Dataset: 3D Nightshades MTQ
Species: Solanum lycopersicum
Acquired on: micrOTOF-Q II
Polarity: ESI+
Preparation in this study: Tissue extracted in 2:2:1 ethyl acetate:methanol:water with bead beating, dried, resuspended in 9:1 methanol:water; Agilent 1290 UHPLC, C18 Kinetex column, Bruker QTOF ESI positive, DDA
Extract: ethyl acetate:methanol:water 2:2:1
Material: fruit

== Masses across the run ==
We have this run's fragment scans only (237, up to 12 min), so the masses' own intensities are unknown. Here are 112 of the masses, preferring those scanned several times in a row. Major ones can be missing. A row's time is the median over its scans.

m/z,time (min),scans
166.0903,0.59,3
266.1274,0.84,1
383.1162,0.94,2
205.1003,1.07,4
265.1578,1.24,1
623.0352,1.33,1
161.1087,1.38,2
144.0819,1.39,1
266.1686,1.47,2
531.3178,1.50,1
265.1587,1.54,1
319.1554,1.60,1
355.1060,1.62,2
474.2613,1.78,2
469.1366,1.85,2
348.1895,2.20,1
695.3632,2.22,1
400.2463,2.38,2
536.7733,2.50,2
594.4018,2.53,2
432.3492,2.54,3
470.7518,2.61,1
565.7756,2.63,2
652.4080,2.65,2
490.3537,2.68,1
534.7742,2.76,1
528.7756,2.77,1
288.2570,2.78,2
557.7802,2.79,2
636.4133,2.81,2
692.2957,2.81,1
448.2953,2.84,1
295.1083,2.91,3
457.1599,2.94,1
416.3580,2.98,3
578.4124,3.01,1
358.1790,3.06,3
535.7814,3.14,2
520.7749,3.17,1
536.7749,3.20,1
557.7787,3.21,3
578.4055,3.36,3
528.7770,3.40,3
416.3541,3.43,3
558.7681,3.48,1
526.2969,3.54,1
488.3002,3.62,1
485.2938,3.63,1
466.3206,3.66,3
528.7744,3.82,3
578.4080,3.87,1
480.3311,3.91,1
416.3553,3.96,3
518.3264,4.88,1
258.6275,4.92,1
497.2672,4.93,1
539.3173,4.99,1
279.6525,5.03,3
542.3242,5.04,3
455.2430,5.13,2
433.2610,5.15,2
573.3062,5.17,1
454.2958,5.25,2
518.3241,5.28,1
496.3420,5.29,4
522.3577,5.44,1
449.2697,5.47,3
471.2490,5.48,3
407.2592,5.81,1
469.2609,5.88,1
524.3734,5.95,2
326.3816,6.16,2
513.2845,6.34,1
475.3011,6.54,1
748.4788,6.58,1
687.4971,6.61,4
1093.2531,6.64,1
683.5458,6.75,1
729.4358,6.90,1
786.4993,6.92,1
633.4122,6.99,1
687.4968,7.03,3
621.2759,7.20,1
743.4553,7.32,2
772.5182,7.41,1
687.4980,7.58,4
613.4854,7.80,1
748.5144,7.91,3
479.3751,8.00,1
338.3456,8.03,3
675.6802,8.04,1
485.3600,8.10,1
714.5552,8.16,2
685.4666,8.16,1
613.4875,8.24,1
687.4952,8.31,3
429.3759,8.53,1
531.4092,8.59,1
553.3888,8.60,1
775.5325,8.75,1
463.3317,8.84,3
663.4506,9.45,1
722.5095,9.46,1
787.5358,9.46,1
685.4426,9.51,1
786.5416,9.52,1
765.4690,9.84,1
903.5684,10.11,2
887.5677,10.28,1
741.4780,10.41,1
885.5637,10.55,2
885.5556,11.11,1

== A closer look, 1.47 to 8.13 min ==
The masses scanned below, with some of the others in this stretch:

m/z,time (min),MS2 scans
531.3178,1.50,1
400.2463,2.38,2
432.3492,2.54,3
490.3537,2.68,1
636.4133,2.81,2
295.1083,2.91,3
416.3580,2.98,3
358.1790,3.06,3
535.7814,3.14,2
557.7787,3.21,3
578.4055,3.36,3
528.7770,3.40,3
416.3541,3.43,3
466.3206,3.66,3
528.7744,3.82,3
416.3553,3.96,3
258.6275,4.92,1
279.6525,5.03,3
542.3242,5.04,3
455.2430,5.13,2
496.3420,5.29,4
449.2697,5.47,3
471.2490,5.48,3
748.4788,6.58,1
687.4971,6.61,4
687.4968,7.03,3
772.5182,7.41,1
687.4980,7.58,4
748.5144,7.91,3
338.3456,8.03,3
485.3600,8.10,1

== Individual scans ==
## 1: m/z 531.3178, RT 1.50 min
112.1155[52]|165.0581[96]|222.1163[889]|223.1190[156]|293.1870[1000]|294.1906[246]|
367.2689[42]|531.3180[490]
Likely Kukoamine A, O=C(CCc1ccc(O)c(O)c1)NCCCNCCCCNCCCNC(=O)CCc1ccc(O)c(O)c1 (C28H42N4O6, [M+H]+). Class: Phenols.
Chance of each structure for C28H42N4O6 [M+H]+: Kukoamine A, O=C(CCc1ccc(O)c(O)c1)NCCCNCCCCNCCCNC(=O)CCc1ccc(O)c(O)c1, p=81%; Kukoamine B, NCCCN(CCCCNCCCNC(=O)CCc1ccc(O)c(O)c1)C(=O)CCc1ccc(O)c(O)c1, p=14%; something else, p=5%
Fragment ions: 531.3180 C28H43N4O6+ precursor; 367.2689 C19H35N4O3+

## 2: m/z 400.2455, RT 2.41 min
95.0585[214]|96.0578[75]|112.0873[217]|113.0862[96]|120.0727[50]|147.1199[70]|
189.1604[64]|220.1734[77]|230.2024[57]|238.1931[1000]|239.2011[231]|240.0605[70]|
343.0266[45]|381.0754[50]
C19H34N3O6+; most likely C19H33N3O6 as [M+H]+. No structure assigned.
Chance of each structure for C19H33N3O6 [M+H]+: CCCCCCCC(=O)NCCc1cncn1C1OC(CO)C(O)C(O)C1O (in silico), p=18%; something else, p=82%
Fragment ions: 239.2011 C15H27O2+; 238.1931 C13H24N3O+; 189.1604 C9H21N2O2+; 112.0873 C5H10N3+

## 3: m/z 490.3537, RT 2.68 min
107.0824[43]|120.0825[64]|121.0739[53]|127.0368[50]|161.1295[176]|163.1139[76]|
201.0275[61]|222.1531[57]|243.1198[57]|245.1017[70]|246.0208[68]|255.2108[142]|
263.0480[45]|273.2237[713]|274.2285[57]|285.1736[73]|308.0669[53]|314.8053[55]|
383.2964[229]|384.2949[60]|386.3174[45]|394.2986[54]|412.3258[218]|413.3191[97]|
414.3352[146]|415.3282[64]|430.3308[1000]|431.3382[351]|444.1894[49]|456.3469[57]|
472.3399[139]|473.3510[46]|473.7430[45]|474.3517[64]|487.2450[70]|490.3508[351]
C29H48NO5+; most likely C29H47NO5 as [M+H]+. No structure assigned.
Chance of each structure for C29H47NO5 [M+H]+: CC(=O)OC1CC(CO)CNC12OC1CC3C4CCC5CC(O)CCC5(C)C4CCC3(C)C1C2C (in silico), p=15%; CC(=O)OC1CCC2(C)C(CCC3C2CCC2(C)C3CC3OC4(NCC(CO)CC4O)C(C)C32)C1 (in silico), p=3%; something else, p=82%
Fragment ions: 490.3508 C29H48NO5+ precursor; 472.3399 C29H46NO4+ (H2O lost); 430.3308 C27H44NO3+ (C2H4O2 lost); 414.3352 C27H44NO2+ (C2H4O3 lost); 412.3258 C27H42NO2+ (C2H6O3 lost); 394.2986 C23H40NO4+ (C6H8O lost); 383.2964 C26H39O2+; 273.2237 C19H29O+; 255.2108 C19H27+; 243.1198 C19H15+; 120.0825 C8H10N+

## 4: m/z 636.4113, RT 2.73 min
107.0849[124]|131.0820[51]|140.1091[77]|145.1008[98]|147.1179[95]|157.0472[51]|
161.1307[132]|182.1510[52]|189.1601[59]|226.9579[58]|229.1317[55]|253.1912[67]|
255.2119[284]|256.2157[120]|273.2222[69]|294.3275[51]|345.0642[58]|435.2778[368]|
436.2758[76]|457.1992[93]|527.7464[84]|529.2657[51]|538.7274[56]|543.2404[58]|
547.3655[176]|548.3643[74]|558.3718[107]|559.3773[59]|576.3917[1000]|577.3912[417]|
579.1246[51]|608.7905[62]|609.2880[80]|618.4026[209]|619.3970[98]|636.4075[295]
Tentative composition C35H58NO9+.
Fragment ions: 636.4075 C35H58NO9+ precursor; 618.4026 C35H56NO8+ (H2O lost); 576.3917 C33H54NO7+ (C2H4O2 lost); 548.3643 C31H50NO7+ (C4H8O2 lost); 547.3655 C32H51O7+ (C3H7NO2 lost); 435.2778 C25H39O6+; 273.2222 C19H29O+; 255.2119 C19H27+; 161.1307 C12H17+; 147.1179 C11H15+; 145.1008 C11H13+; 107.0849 C8H11+

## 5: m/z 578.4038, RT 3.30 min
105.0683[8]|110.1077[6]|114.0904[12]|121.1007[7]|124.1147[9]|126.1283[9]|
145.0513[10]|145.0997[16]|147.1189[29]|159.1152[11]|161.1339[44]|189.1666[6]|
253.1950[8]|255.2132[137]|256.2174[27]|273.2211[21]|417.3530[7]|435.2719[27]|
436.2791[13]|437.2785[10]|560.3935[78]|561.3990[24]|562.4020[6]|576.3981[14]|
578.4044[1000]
[M+H]+ of C33H55NO7; probably CC1CCC2(NC1)OC1CC3C4CCC5CC(OC6OC(CO)C(O)C(O)C6O)CCC5(C)C4CCC3(C)C1C2C or a near isomer.
Fragment ions: 560.3935 C33H54NO6+ (H2O lost); 435.2719 C25H39O6+; 273.2211 C19H29O+; 255.2132 C19H27+; 253.1950 C19H25+; 161.1339 C12H17+; 159.1152 C12H15+; 145.0997 C11H13+; 145.0513 C6H9O4+; 126.1283 C8H16N+; 121.1007 C9H13+; 114.0904 C6H12NO+; 105.0683 C8H9+

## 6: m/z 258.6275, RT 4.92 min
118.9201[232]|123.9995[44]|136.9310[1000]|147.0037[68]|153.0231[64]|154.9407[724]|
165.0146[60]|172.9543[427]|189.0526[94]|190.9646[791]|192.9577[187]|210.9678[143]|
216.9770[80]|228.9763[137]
Likely inorganic or metal-containing ion.

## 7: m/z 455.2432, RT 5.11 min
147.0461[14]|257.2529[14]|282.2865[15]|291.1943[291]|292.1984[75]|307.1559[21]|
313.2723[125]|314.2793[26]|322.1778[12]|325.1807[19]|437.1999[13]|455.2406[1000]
C25H36NaO6+; most likely C25H36O6 as [M+Na]+. No structure assigned. This ion alone may not settle the call.
Fragment ions: 455.2406 C25H36NaO6+ precursor; 307.1559 C17H23O5+

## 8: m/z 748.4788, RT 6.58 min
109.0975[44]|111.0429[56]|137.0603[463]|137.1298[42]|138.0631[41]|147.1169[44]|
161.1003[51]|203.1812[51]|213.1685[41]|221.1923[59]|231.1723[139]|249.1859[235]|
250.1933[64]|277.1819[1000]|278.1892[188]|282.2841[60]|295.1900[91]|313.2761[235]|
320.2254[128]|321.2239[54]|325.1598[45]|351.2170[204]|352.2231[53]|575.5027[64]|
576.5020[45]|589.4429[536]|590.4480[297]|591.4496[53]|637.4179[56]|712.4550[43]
Tentative composition C38H71NO11P+.
Fragment ions: 712.4550 C38H67NO9P+ (2 H2O lost); 576.5020 C36H66NO4+; 575.5027 C37H67O4+; 351.2170 C20H31O5+; 313.2761 C19H37O3+; 295.1900 C17H27O4+; 277.1819 C17H25O3+; 249.1859 C16H25O2+; 231.1723 C16H23O+; 221.1923 C15H25O+; 203.1812 C15H23+; 147.1169 C11H15+; 137.0603 C8H9O2+; 111.0429 C6H7O2+

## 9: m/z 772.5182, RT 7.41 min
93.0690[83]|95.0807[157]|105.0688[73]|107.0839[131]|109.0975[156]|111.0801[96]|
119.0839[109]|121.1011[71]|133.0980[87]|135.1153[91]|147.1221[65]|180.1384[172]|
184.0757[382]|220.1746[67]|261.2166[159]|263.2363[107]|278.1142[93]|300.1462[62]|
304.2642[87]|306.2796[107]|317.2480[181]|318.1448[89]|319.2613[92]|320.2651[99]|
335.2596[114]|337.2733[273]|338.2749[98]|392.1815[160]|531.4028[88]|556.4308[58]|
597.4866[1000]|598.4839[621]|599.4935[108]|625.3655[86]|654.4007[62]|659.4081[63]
Likely the lipid PS 35:3 (C41H74NO10P, [M+H]+).
Fragment ions: 659.4081 C38H60O7P+; 531.4028 C33H55O5+; 337.2733 C21H37O3+; 335.2596 C21H35O3+; 319.2613 C21H35O2+; 318.1448 C14H25NO5P+; 317.2480 C21H33O2+; 306.2796 C20H36NO+; 304.2642 C20H34NO+; 300.1462 C14H22NO6+; 278.1142 C11H21NO5P+; 263.2363 C18H31O+; 184.0757 C12H10NO+; 180.1384 C11H18NO+; 135.1153 C10H15+; 121.1011 C9H13+; 119.0839 C9H11+; 111.0801 C7H11O+; 107.0839 C8H11+; 105.0688 C8H9+; 93.0690 C7H9+

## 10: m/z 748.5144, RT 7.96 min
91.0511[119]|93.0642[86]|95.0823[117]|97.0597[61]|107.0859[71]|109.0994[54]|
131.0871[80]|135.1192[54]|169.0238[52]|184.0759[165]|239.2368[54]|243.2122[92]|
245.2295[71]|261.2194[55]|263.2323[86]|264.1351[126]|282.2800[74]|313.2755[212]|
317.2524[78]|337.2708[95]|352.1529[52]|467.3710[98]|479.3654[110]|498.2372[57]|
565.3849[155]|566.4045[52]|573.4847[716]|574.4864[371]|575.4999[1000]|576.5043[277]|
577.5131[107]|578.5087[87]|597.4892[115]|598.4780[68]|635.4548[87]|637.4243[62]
C39H75NO10P+; most likely C39H74NO10P as [M+H]+. No structure assigned. This scan alone may not settle the call.
Fragment ions: 597.4892 C32H70O7P+; 574.4864 C36H64NO4+; 566.4045 C32H56NO7+; 565.3849 C29H58O8P+; 479.3654 C29H52O3P+; 467.3710 C28H51O5+; 337.2708 C21H37O3+; 313.2755 C19H37O3+; 282.2800 C18H36NO+; 264.1351 C11H23NO4P+; 261.2194 C18H29O+; 243.2122 C18H27+; 239.2368 C16H31O+; 184.0759 C12H10NO+; 131.0871 C10H11+; 109.0994 C8H13+; 107.0859 C8H11+

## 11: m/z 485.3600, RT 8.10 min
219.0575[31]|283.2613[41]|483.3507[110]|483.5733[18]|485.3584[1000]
Tentative composition C29H50NaO4+. This ion alone may not settle the call.

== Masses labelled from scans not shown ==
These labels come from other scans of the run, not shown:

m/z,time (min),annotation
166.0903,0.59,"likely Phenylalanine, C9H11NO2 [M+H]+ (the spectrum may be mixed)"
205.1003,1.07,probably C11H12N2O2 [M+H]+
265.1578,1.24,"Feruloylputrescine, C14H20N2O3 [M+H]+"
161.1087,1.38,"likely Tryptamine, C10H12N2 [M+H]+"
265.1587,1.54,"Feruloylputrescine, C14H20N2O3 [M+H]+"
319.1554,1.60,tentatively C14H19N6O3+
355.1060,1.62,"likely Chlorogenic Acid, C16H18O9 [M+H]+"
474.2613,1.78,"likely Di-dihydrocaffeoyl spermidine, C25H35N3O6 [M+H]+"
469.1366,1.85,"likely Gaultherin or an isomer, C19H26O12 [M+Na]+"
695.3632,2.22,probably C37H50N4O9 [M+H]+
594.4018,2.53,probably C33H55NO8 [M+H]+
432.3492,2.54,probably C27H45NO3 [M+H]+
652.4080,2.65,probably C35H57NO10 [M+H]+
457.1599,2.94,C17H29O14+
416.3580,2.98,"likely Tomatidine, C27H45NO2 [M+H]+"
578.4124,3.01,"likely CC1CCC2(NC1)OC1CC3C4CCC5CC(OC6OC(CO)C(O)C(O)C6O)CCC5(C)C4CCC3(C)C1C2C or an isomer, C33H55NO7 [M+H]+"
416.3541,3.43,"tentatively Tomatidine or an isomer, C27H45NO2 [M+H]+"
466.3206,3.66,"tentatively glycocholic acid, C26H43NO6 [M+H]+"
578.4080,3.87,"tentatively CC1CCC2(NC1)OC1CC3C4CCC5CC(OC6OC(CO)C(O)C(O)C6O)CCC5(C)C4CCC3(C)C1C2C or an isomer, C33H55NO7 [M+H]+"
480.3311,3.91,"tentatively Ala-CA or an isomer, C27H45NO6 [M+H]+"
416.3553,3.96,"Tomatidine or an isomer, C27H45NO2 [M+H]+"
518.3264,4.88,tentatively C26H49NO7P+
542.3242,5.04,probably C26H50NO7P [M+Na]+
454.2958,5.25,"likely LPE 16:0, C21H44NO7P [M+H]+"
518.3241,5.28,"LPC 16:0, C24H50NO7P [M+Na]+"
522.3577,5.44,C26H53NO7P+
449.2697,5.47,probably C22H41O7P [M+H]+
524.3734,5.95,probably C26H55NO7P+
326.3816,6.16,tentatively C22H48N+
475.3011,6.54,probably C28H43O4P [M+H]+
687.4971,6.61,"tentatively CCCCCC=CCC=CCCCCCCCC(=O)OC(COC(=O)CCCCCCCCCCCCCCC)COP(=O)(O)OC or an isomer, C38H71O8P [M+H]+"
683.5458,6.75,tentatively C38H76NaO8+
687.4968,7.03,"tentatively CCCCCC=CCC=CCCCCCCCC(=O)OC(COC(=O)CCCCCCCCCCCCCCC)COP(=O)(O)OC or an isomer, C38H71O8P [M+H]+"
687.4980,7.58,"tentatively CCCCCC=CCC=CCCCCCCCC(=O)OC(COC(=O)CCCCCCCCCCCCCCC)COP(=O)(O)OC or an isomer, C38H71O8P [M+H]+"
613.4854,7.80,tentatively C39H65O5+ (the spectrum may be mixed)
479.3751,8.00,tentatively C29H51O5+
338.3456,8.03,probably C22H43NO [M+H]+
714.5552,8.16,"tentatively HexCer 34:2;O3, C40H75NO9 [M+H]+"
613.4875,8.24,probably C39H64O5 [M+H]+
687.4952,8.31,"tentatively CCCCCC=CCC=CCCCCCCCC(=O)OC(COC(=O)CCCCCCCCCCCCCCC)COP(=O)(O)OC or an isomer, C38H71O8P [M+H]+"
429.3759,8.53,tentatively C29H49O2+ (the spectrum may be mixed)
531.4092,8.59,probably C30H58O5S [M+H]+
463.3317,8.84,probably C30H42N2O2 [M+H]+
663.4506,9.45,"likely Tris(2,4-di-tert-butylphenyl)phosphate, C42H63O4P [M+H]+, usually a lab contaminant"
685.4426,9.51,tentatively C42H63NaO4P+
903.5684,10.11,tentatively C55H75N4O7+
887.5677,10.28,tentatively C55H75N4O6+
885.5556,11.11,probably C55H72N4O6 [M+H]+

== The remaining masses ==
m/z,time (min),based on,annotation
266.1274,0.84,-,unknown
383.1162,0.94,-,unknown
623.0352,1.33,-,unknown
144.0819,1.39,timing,probably [M+H-NH3]+ of the molecule that gives 161.1087 (likely Tryptamine)
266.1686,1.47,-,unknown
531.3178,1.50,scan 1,"likely Kukoamine A, C28H42N4O6 [M+H]+"
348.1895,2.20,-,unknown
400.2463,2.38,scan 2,probably C19H33N3O6 [M+H]+
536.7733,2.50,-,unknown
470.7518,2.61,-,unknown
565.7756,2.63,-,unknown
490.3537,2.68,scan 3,probably C29H47NO5 [M+H]+
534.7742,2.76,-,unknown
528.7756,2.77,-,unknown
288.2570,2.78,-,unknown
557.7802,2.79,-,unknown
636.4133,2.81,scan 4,tentatively C35H58NO9+
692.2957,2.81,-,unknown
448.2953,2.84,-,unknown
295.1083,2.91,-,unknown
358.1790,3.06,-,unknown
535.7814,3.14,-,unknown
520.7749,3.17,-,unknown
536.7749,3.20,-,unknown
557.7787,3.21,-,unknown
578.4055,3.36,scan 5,"likely CC1CCC2(NC1)OC1CC3C4CCC5CC(OC6OC(CO)C(O)C(O)C6O)CCC5(C)C4CCC3(C)C1C2C or an isomer, C33H55NO7 [M+H]+"
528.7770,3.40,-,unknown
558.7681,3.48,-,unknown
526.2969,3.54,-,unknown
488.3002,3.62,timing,probably [M+Na]+ of the molecule that gives 466.3206 (tentatively glycocholic acid)
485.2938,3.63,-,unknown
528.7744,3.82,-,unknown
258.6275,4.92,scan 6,probably an inorganic or metal-containing ion
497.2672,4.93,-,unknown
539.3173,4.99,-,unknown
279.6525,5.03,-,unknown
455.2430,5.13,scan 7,probably C25H36O6 [M+Na]+
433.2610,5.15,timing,probably [M+H]+ of the molecule that gives 455.2430 (C25H36O6)
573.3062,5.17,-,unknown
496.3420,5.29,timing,probably [M+H]+ of the molecule that gives 518.3241 (LPC 16:0)
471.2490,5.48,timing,probably [M+Na]+ of the molecule that gives 449.2697 (C22H41O7P)
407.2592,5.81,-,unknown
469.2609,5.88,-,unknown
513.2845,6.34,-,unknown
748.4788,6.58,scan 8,tentatively C38H71NO11P+
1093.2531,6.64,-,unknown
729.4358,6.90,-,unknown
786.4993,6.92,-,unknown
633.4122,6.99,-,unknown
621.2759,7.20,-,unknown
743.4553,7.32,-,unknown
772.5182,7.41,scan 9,"likely PS 35:3, C41H74NO10P [M+H]+"
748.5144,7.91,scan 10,probably C39H74NO10P [M+H]+
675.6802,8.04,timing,probably [2M+H]+ of the molecule that gives 338.3456 (C22H43NO)
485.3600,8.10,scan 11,tentatively C29H50NaO4+
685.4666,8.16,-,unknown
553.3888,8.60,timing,probably [M+Na]+ of the molecule that gives 531.4092 (C30H58O5S)
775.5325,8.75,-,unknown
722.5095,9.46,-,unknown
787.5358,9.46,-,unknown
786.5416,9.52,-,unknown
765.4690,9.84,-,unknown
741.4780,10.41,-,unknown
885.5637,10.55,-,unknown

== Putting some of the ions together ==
- At 1.38 min, 2 masses probably come from one molecule, likely Tryptamine (C10H12N2): 161.1087 [M+H]+ and 144.0819 [M+H-NH3]+.
- At 3.66 min, 2 masses probably come from one molecule, tentatively glycocholic acid (C26H43NO6): 466.3206 [M+H]+ and 488.3002 [M+Na]+.
- At 5.13 min, 2 masses probably come from one molecule, C25H36O6: 455.2430 [M+Na]+ and 433.2610 [M+H]+.
- At 5.28 min, 2 masses probably come from one molecule, LPC 16:0 (C24H50NO7P): 518.3241 [M+Na]+ and 496.3420 [M+H]+.
- At 5.47 min, 2 masses probably come from one molecule, C22H41O7P: 449.2697 [M+H]+ and 471.2490 [M+Na]+.
- At 8.03 min, 2 masses probably come from one molecule, C22H43NO: 338.3456 [M+H]+ and 675.6802 [2M+H]+.
- At 8.59 min, 2 masses probably come from one molecule, C30H58O5S: 531.4092 [M+H]+ and 553.3888 [M+Na]+.